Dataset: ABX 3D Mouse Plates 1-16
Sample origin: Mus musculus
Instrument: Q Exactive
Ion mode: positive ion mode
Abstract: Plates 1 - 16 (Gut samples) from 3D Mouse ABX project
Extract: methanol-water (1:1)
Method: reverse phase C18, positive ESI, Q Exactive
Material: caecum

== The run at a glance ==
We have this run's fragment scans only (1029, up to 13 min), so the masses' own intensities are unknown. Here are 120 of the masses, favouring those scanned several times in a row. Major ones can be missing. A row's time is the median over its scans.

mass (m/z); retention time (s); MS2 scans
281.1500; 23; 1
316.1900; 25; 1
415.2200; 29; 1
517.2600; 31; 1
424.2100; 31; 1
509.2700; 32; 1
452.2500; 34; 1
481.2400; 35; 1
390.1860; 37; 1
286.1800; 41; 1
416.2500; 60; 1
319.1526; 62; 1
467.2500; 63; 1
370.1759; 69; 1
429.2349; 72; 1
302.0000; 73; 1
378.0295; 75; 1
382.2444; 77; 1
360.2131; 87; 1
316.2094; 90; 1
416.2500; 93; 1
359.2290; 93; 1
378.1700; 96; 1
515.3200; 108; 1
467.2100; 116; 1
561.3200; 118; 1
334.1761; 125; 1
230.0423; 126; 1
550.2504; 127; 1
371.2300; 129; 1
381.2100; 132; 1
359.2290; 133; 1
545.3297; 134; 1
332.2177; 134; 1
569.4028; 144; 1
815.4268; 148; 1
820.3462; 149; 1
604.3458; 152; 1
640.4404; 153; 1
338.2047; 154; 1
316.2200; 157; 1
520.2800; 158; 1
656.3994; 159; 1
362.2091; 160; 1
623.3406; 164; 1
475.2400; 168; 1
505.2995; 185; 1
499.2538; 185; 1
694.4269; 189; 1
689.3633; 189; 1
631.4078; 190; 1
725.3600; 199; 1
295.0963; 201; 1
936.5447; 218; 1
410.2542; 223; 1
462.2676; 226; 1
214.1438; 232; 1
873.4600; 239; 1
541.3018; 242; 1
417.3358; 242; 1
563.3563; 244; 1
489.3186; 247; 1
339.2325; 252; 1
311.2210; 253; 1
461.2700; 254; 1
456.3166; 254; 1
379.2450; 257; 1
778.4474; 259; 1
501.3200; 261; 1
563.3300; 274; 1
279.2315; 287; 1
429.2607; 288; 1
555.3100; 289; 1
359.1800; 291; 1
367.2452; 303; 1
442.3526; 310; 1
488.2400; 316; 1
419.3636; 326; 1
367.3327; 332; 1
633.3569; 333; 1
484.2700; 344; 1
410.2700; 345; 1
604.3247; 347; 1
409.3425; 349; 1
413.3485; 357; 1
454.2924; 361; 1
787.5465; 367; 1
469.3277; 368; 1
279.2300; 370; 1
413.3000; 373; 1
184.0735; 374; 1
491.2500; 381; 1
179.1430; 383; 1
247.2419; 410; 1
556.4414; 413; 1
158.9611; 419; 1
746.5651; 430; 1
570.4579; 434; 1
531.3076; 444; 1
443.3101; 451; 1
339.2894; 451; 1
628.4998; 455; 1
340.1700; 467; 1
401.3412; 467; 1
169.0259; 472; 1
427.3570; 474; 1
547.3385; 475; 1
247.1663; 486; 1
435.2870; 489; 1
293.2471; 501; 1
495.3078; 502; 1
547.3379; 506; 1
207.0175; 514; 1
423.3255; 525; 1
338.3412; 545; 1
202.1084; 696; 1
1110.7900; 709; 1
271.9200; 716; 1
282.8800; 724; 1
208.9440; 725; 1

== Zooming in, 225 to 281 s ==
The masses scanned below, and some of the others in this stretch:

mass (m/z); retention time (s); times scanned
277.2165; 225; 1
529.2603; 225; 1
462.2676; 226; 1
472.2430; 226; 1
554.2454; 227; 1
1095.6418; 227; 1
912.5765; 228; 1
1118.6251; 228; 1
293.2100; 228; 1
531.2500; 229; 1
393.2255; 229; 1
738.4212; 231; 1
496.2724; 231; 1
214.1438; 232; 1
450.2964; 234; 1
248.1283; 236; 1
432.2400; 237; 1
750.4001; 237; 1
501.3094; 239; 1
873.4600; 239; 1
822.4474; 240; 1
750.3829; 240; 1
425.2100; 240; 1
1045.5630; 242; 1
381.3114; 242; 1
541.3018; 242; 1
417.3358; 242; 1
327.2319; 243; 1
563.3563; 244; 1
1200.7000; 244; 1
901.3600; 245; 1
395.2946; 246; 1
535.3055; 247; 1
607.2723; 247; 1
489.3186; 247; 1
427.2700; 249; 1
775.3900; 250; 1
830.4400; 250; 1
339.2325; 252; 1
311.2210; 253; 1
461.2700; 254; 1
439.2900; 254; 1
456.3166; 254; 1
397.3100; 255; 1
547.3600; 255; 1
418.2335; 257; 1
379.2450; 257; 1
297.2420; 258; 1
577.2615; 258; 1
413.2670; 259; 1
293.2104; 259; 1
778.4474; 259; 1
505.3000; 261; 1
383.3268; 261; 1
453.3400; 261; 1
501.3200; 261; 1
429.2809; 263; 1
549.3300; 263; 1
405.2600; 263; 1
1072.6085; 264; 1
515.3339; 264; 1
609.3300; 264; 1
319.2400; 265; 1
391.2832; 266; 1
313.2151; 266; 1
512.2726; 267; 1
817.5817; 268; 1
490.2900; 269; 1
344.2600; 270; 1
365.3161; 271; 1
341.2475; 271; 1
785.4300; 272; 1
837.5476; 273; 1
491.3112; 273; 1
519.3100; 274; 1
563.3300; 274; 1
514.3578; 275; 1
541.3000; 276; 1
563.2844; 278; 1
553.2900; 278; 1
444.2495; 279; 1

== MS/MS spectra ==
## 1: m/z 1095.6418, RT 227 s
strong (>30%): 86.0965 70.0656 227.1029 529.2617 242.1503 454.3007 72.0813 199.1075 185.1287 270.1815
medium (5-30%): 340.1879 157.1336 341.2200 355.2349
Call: Ion C50H87N12O15+, likely [M+H]+ of C50H86N12O15; structure open. Confidence 0.73.
Peak formulas, by exact mass:
- 70.0656 = C4H8N+
- 72.0813 = C4H10N+
- 86.0965 = C5H12N+
- 157.1336 = C8H17N2O+
- 185.1287 = C9H17N2O2+
- 199.1075 = C9H15N2O3+
- 227.1029 = C10H15N2O4+
- 242.1503 = C11H20N3O3+
- 270.1815 = C13H24N3O3+

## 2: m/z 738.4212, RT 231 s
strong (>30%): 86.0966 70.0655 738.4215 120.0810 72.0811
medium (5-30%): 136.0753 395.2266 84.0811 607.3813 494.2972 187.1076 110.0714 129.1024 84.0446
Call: Fragments with one fitting formula: 120.0810 C8H10N+, 110.0714 C5H8N3+, 86.0966 C5H12N+, 84.0811 C5H10N+, 84.0446 C4H6NO+, 72.0811 C4H10N+, 70.0655 C4H8N+. Commonly read as 120.0810 (phenylalanine immonium), 110.0714 (histidine immonium), 86.0966 (leucine or isoleucine immonium), though other structures fit.

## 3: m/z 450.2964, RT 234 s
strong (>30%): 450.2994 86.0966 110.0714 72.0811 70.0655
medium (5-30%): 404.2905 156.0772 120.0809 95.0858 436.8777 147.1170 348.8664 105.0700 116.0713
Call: Tentative composition C24H40N3O5+. This scan alone may not settle the call. Confidence 0.72.
Peak formulas, by exact mass:
- 70.0655 = C4H8N+
- 72.0811 = C4H10N+
- 86.0966 = C5H12N+
- 95.0858 = C7H11+
- 105.0700 = C8H9+
- 110.0714 = C5H8N3+
- 116.0713 = C5H10NO2+
- 120.0809 = C8H10N+
- 147.1170 = C11H15+
- 156.0772 = C6H10N3O2+
- 404.2905 = C23H38N3O3+
- 450.2994 = C24H40N3O5+ (precursor)

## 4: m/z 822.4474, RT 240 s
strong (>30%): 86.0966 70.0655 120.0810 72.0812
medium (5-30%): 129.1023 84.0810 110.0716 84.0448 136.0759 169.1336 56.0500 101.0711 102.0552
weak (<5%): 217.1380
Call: Tentative composition C41H60N9O9+. This ion alone may not settle the call. Confidence 0.57.
Peak formulas, by exact mass:
- 56.0500 = C3H6N+
- 70.0655 = C4H8N+
- 72.0812 = C4H10N+
- 84.0448 = C4H6NO+
- 84.0810 = C5H10N+
- 86.0966 = C5H12N+
- 101.0711 = C4H9N2O+
- 102.0552 = C4H8NO2+
- 110.0716 = C5H8N3+
- 120.0810 = C8H10N+
- 136.0759 = C8H10NO+
- 169.1336 = C9H17N2O+

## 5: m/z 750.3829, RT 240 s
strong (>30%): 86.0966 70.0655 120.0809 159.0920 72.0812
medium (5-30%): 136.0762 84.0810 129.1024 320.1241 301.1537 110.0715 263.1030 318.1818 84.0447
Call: Fragments with one fitting formula: 159.0920 C10H11N2+, 136.0762 C8H10NO+, 120.0809 C8H10N+, 110.0715 C5H8N3+, 86.0966 C5H12N+, 84.0810 C5H10N+, 84.0447 C4H6NO+, 72.0812 C4H10N+, 70.0655 C4H8N+. Commonly read as 159.0920 (tryptophan immonium), 136.0762 (tyrosine immonium), 120.0809 (phenylalanine immonium), though other structures fit.

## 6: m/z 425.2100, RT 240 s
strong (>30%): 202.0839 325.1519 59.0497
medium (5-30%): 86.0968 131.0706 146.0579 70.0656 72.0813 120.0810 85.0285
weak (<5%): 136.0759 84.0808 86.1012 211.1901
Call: Fragments with one fitting formula: 131.0706 C6H11O3+, 120.0810 C8H10N+, 86.0968 C5H12N+, 85.0285 C4H5O2+, 72.0813 C4H10N+, 70.0656 C4H8N+, 59.0497 C3H7O+. Commonly read as 86.0968 (leucine or isoleucine immonium), 70.0656 (proline immonium), though other structures fit.

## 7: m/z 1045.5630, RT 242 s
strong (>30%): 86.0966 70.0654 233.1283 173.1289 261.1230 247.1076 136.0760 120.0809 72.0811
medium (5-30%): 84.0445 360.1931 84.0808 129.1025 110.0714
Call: Fragments with one fitting formula: 173.1289 C8H17N2O2+, 136.0760 C8H10NO+, 120.0809 C8H10N+, 110.0714 C5H8N3+, 86.0966 C5H12N+, 84.0808 C5H10N+, 84.0445 C4H6NO+, 72.0811 C4H10N+, 70.0654 C4H8N+. Commonly read as 136.0760 (tyrosine immonium), 120.0809 (phenylalanine immonium), 86.0966 (leucine or isoleucine immonium), though other structures fit.

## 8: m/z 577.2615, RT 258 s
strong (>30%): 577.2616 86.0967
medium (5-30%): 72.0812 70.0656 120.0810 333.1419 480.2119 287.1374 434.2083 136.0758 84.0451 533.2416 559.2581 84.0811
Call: Fragments with one fitting formula: 136.0758 C8H10NO+, 120.0810 C8H10N+, 86.0967 C5H12N+, 84.0811 C5H10N+, 84.0451 C4H6NO+, 72.0812 C4H10N+, 70.0656 C4H8N+. Commonly read as 120.0810 (phenylalanine immonium), 86.0967 (leucine or isoleucine immonium), 70.0656 (proline immonium), though other structures fit.

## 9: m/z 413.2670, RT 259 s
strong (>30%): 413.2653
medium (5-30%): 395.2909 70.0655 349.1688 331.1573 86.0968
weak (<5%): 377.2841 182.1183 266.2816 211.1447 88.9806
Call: Fragments with one fitting formula: 86.0968 C5H12N+, 70.0655 C4H8N+. Commonly read as 86.0968 (leucine or isoleucine immonium), 70.0655 (proline immonium), though other structures fit.

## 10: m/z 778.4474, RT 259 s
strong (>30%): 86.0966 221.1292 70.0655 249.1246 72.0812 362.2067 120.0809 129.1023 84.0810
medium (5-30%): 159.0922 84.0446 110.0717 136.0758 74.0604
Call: Tentative composition C36H60N9O10+. Confidence 0.54.
Peak formulas, by exact mass:
- 70.0655 = C4H8N+
- 72.0812 = C4H10N+
- 74.0604 = C3H8NO+
- 84.0446 = C4H6NO+
- 84.0810 = C5H10N+
- 86.0966 = C5H12N+
- 110.0717 = C5H8N3+
- 120.0809 = C8H10N+
- 136.0758 = C8H10NO+
- 159.0922 = C10H11N2+
- 221.1292 = C12H17N2O2+
- 249.1246 = C13H17N2O3+

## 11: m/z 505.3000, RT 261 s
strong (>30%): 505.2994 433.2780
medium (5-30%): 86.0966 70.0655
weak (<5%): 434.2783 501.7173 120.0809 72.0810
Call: Fragments with one fitting formula: 86.0966 C5H12N+, 70.0655 C4H8N+. Commonly read as 86.0966 (leucine or isoleucine immonium), though other structures fit.

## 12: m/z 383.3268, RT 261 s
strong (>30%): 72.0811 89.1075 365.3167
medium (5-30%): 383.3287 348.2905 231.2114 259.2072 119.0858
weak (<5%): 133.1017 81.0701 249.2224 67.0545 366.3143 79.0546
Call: Tentatively the lipid FA 18:2;O2 amide of putrescine (C22H42N2O3, [M+H]+). Confidence 0.67.
Peak formulas, by exact mass:
- 72.0811 = C4H10N+
- 81.0701 = C6H9+
- 89.1075 = C4H13N2+
- 119.0858 = C9H11+
- 133.1017 = C10H13+
- 249.2224 = C17H29O+
- 348.2905 = C22H38NO2+
- 365.3167 = C22H41N2O2+
- 383.3287 = C22H43N2O3+ (precursor)

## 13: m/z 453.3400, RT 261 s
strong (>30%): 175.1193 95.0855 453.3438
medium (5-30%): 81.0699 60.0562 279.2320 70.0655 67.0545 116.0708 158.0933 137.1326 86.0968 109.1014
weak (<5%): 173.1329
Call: Fragments with one fitting formula: 137.1326 C10H17+, 116.0708 C5H10NO2+, 109.1014 C8H13+, 95.0855 C7H11+, 86.0968 C5H12N+, 81.0699 C6H9+, 70.0655 C4H8N+, 67.0545 C5H7+.

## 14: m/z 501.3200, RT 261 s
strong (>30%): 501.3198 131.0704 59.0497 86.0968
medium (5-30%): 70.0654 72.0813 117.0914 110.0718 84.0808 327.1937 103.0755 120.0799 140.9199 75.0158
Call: Fragments with one fitting formula: 131.0704 C6H11O3+, 117.0914 C6H13O2+, 103.0755 C5H11O2+, 86.0968 C5H12N+, 84.0808 C5H10N+, 72.0813 C4H10N+, 70.0654 C4H8N+, 59.0497 C3H7O+. Commonly read as 86.0968 (leucine or isoleucine immonium), 70.0654 (proline immonium), though other structures fit.

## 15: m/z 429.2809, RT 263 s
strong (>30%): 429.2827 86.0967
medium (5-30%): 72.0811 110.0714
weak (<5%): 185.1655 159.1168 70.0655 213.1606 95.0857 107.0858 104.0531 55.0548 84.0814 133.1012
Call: Fragments with one fitting formula: 159.1168 C12H15+, 110.0714 C5H8N3+, 107.0858 C8H11+, 95.0857 C7H11+, 86.0967 C5H12N+, 72.0811 C4H10N+, 70.0655 C4H8N+. Commonly read as 110.0714 (histidine immonium), 86.0967 (leucine or isoleucine immonium), though other structures fit.

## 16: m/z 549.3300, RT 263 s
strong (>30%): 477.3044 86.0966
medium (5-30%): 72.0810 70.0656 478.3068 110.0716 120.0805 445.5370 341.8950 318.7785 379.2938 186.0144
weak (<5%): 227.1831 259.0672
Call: Fragments with one fitting formula: 120.0805 C8H10N+, 110.0716 C5H8N3+, 86.0966 C5H12N+, 72.0810 C4H10N+, 70.0656 C4H8N+. Commonly read as 86.0966 (leucine or isoleucine immonium), though other structures fit.

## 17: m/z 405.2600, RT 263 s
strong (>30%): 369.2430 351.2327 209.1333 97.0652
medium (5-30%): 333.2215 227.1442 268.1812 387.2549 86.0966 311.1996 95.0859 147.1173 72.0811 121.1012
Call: Fragments with one fitting formula: 147.1173 C11H15+, 121.1012 C9H13+, 97.0652 C6H9O+, 95.0859 C7H11+, 86.0966 C5H12N+, 72.0811 C4H10N+.

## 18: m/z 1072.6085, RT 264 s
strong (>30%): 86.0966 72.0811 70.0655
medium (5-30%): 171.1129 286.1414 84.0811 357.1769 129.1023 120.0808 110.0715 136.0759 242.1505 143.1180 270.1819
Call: Fragments with one fitting formula: 171.1129 C8H15N2O2+, 143.1180 C7H15N2O+, 136.0759 C8H10NO+, 120.0808 C8H10N+, 110.0715 C5H8N3+, 86.0966 C5H12N+, 84.0811 C5H10N+, 72.0811 C4H10N+, 70.0655 C4H8N+. Commonly read as 120.0808 (phenylalanine immonium), 86.0966 (leucine or isoleucine immonium), 84.0811 (lysine or pipecolate immonium), though other structures fit.

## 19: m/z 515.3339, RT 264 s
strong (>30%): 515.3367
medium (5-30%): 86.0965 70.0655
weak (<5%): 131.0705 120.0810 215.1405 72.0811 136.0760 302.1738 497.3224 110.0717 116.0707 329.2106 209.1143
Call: Fragments with one fitting formula: 136.0760 C8H10NO+, 131.0705 C6H11O3+, 120.0810 C8H10N+, 116.0707 C5H10NO2+, 86.0965 C5H12N+, 72.0811 C4H10N+, 70.0655 C4H8N+. Commonly read as 136.0760 (tyrosine immonium), 120.0810 (phenylalanine immonium), 86.0965 (leucine or isoleucine immonium), though other structures fit.

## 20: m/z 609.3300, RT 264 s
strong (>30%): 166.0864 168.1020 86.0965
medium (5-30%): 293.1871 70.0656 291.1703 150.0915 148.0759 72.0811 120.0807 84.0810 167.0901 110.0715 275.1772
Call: Ion C33H45N4O7+, likely [M+H]+ of C33H44N4O7; structure open. Confidence 0.85. Class: Tetrapyrroles and derivatives.
Peak formulas, by exact mass:
- 70.0656 = C4H8N+
- 72.0811 = C4H10N+
- 84.0810 = C5H10N+
- 86.0965 = C5H12N+
- 110.0715 = C5H8N3+
- 120.0807 = C8H10N+
- 148.0759 = C9H10NO+
- 150.0915 = C9H12NO+
- 166.0864 = C9H12NO2+
- 168.1020 = C9H14NO2+
- 291.1703 = C16H23N2O3+
- 293.1871 = C16H25N2O3+
Candidates for C33H44N4O7 [M+H]+, with the chance of each:
- CCC1=C(C)C(Cc2[nH]c(Cc3[nH]c(CC4NC(=O)C(C)=C4CCO)c(C)c3CCC(=O)O)c(CCC(=O)O)c2C)NC1=O: 10%
- other: 90%

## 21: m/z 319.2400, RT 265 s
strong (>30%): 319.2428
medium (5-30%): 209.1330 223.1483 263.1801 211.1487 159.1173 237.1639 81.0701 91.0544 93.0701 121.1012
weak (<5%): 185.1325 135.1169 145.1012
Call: Fragments with one fitting formula: 159.1173 C12H15+, 145.1012 C11H13+, 135.1169 C10H15+, 121.1012 C9H13+, 93.0701 C7H9+, 91.0544 C7H7+, 81.0701 C6H9+. Commonly read as 91.0544 (benzyl or tropylium), though other structures fit.

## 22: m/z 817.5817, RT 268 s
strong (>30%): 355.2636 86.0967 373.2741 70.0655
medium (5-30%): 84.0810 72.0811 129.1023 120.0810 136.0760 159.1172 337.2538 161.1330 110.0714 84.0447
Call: Fragments with one fitting formula: 161.1330 C12H17+, 159.1172 C12H15+, 136.0760 C8H10NO+, 120.0810 C8H10N+, 110.0714 C5H8N3+, 86.0967 C5H12N+, 84.0810 C5H10N+, 84.0447 C4H6NO+, 72.0811 C4H10N+, 70.0655 C4H8N+. Commonly read as 136.0760 (tyrosine immonium), 120.0810 (phenylalanine immonium), 86.0967 (leucine or isoleucine immonium), though other structures fit.

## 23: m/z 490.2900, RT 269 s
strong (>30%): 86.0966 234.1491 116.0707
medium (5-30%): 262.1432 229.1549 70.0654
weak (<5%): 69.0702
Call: Tentative composition C26H40N3O6+. Confidence 0.86. Class: Carboxylic acids and derivatives.
Peak formulas, by exact mass:
- 69.0702 = C5H9+
- 70.0654 = C4H8N+
- 86.0966 = C5H12N+
- 116.0707 = C5H10NO2+
- 229.1549 = C11H21N2O3+
- 234.1491 = C14H20NO2+
- 262.1432 = C15H20NO3+

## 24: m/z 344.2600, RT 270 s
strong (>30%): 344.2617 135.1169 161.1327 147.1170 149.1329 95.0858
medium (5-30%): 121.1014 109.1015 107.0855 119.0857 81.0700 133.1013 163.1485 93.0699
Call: Fragments with one fitting formula: 163.1485 C12H19+, 161.1327 C12H17+, 149.1329 C11H17+, 147.1170 C11H15+, 135.1169 C10H15+, 133.1013 C10H13+, 121.1014 C9H13+, 119.0857 C9H11+, 109.1015 C8H13+, 107.0855 C8H11+, 95.0858 C7H11+, 93.0699 C7H9+, 81.0700 C6H9+.

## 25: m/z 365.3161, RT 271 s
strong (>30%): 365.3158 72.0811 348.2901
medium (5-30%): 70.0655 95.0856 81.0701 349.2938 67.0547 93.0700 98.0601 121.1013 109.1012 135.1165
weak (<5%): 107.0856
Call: Tentatively the lipid FA 18:3;O amide of putrescine (C22H40N2O2, [M+H]+). Confidence 0.85.
Peak formulas, by exact mass:
- 67.0547 = C5H7+
- 70.0655 = C4H8N+
- 72.0811 = C4H10N+
- 81.0701 = C6H9+
- 93.0700 = C7H9+
- 95.0856 = C7H11+
- 98.0601 = C5H8NO+
- 107.0856 = C8H11+
- 109.1012 = C8H13+
- 121.1013 = C9H13+
- 135.1165 = C10H15+
- 348.2901 = C22H38NO2+
- 365.3158 = C22H41N2O2+ (precursor)

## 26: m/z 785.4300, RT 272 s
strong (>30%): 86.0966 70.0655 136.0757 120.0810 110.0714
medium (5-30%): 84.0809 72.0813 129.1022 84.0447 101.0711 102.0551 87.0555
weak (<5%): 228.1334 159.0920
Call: Fragments with one fitting formula: 136.0757 C8H10NO+, 120.0810 C8H10N+, 110.0714 C5H8N3+, 102.0551 C4H8NO2+, 101.0711 C4H9N2O+, 87.0555 C3H7N2O+, 86.0966 C5H12N+, 84.0809 C5H10N+, 84.0447 C4H6NO+, 72.0813 C4H10N+, 70.0655 C4H8N+. Commonly read as 136.0757 (tyrosine immonium), 120.0810 (phenylalanine immonium), 110.0714 (histidine immonium), though other structures fit.

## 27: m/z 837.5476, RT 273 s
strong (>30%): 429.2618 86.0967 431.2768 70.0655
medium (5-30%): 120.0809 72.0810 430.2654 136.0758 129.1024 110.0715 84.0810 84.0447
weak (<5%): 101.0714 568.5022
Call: Fragments with one fitting formula: 136.0758 C8H10NO+, 120.0809 C8H10N+, 110.0715 C5H8N3+, 86.0967 C5H12N+, 84.0810 C5H10N+, 84.0447 C4H6NO+, 72.0810 C4H10N+, 70.0655 C4H8N+. Commonly read as 136.0758 (tyrosine immonium), 120.0809 (phenylalanine immonium), 110.0715 (histidine immonium), though other structures fit.

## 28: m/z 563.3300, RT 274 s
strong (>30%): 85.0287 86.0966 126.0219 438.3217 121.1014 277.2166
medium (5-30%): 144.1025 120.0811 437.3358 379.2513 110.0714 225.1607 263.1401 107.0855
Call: Fragments with one fitting formula: 144.1025 C7H14NO2+, 121.1014 C9H13+, 120.0811 C8H10N+, 110.0714 C5H8N3+, 107.0855 C8H11+, 86.0966 C5H12N+, 85.0287 C4H5O2+. Commonly read as 120.0811 (phenylalanine immonium), 110.0714 (histidine immonium), 86.0966 (leucine or isoleucine immonium), though other structures fit. Formula candidates: C28H48N2NaO8+ 0.18.

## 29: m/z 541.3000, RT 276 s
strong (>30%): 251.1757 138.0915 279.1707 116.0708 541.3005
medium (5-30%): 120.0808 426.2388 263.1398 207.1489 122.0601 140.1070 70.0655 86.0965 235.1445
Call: Ion C29H41N4O6+, likely [M+H]+ of C29H40N4O6; structure open. Confidence 0.74.
Peak formulas, by exact mass:
- 70.0655 = C4H8N+
- 86.0965 = C5H12N+
- 116.0708 = C5H10NO2+
- 120.0808 = C8H10N+
- 122.0601 = C7H8NO+
- 138.0915 = C8H12NO+
- 140.1070 = C8H14NO+
- 207.1489 = C12H19N2O+
- 235.1445 = C13H19N2O2+
- 251.1757 = C14H23N2O2+
- 263.1398 = C14H19N2O3+
- 279.1707 = C15H23N2O3+
- 426.2388 = C24H32N3O4+
- 541.3005 = C29H41N4O6+ (precursor)

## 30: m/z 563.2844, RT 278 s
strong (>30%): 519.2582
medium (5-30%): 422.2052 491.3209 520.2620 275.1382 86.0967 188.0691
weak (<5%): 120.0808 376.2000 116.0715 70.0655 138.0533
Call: Tentative composition C29H40N4NaO6+. This ion alone may not settle the call. Confidence 0.73.
Peak formulas, by exact mass:
- 86.0967 = C5H12N+
- 188.0691 = C9H11NNaO2+
- 422.2052 = C22H29N3NaO4+
- 519.2582 = C27H36N4NaO5+

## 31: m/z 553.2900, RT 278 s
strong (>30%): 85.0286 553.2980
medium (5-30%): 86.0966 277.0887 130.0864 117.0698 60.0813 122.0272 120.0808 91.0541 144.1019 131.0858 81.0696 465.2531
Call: Fragments with one fitting formula: 131.0858 C10H11+, 130.0864 C6H12NO2+, 120.0808 C8H10N+, 117.0698 C9H9+, 91.0541 C7H7+, 86.0966 C5H12N+, 85.0286 C4H5O2+, 81.0696 C6H9+, 60.0813 C3H10N+. Commonly read as 86.0966 (leucine or isoleucine immonium), 85.0286 (the acylcarnitine marker), though other structures fit. Formula candidates: C31H41N2O7+ 0.41.

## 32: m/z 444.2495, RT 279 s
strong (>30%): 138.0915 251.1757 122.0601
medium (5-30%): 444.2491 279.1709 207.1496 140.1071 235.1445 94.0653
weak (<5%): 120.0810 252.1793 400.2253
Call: Formula candidates: C24H34N3O5+ 0.81. If right, neutral C24H33N3O5, [M+H]+. Assuming C24H34N3O5+: assigned product ions: 279.1709 C15H23N2O3+, 251.1757 C14H23N2O2+, 235.1445 C13H19N2O2+, 207.1496 C12H19N2O+, 140.1071 C8H14NO+, 138.0915 C8H12NO+, 122.0601 C7H8NO+, 120.0810 C8H10N+, 94.0653 C6H8N+.

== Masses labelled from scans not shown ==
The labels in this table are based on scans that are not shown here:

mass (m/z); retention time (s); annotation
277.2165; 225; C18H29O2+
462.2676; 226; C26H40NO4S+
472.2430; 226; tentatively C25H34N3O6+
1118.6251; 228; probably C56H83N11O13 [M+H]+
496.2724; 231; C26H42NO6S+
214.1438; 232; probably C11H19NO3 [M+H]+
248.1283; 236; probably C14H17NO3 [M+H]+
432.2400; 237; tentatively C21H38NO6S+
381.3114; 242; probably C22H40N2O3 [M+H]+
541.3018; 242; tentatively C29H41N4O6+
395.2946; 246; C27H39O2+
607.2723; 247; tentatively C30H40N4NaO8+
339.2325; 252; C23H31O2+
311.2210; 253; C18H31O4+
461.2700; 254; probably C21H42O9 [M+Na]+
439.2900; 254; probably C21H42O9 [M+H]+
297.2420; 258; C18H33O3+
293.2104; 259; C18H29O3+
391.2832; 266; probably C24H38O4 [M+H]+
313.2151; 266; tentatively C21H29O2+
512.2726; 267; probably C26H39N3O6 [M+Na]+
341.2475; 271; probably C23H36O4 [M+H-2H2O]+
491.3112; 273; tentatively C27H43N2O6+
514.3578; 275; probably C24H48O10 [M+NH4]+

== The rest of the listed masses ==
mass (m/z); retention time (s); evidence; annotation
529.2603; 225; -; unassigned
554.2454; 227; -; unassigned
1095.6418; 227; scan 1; probably C50H86N12O15 [M+H]+
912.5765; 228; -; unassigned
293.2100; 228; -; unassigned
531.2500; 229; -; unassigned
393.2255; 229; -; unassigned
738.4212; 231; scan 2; unassigned
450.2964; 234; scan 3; tentatively C24H40N3O5+
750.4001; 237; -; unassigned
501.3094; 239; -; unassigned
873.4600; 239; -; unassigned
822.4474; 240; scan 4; tentatively C41H60N9O9+
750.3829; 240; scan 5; unassigned
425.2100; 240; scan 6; unassigned
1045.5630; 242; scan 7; unassigned
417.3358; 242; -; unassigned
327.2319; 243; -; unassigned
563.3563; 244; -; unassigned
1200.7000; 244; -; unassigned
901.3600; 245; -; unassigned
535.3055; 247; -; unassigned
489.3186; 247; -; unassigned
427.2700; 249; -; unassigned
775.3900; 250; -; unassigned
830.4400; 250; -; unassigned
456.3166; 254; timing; probably [M+NH4]+ of the molecule that gives 439.2900 (C21H42O9)
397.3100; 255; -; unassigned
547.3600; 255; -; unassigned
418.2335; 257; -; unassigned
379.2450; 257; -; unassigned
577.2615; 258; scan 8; unassigned
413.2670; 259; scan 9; unassigned
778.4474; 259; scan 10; tentatively C36H60N9O10+
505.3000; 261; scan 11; unassigned
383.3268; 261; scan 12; tentatively FA 18:2;O2 amide of putrescine, C22H42N2O3 [M+H]+
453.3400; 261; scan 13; unassigned
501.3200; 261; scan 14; unassigned
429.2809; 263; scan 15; unassigned
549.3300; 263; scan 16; unassigned
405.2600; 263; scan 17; unassigned
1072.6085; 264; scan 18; unassigned
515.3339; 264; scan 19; unassigned
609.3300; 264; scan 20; probably C33H44N4O7 [M+H]+
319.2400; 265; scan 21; unassigned
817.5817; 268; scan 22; unassigned
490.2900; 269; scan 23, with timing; probably [M+H]+ of the molecule that gives 512.2726 (C26H39N3O6)
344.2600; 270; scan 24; unassigned
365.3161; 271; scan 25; tentatively FA 18:3;O amide of putrescine, C22H40N2O2 [M+H]+
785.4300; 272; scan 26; unassigned
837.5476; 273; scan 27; unassigned
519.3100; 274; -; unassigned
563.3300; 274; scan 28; unassigned
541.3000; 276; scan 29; probably C29H40N4O6 [M+H]+
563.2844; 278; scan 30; tentatively C29H40N4NaO6+
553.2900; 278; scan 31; unassigned
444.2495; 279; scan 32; unassigned

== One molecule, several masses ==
- At 254 s, 2 masses probably come from one molecule, C21H42O9: 439.2900 [M+H]+ and 456.3166 [M+NH4]+.
- At 267 s, 2 masses probably come from one molecule, C26H39N3O6: 512.2726 [M+Na]+ and 490.2900 [M+H]+.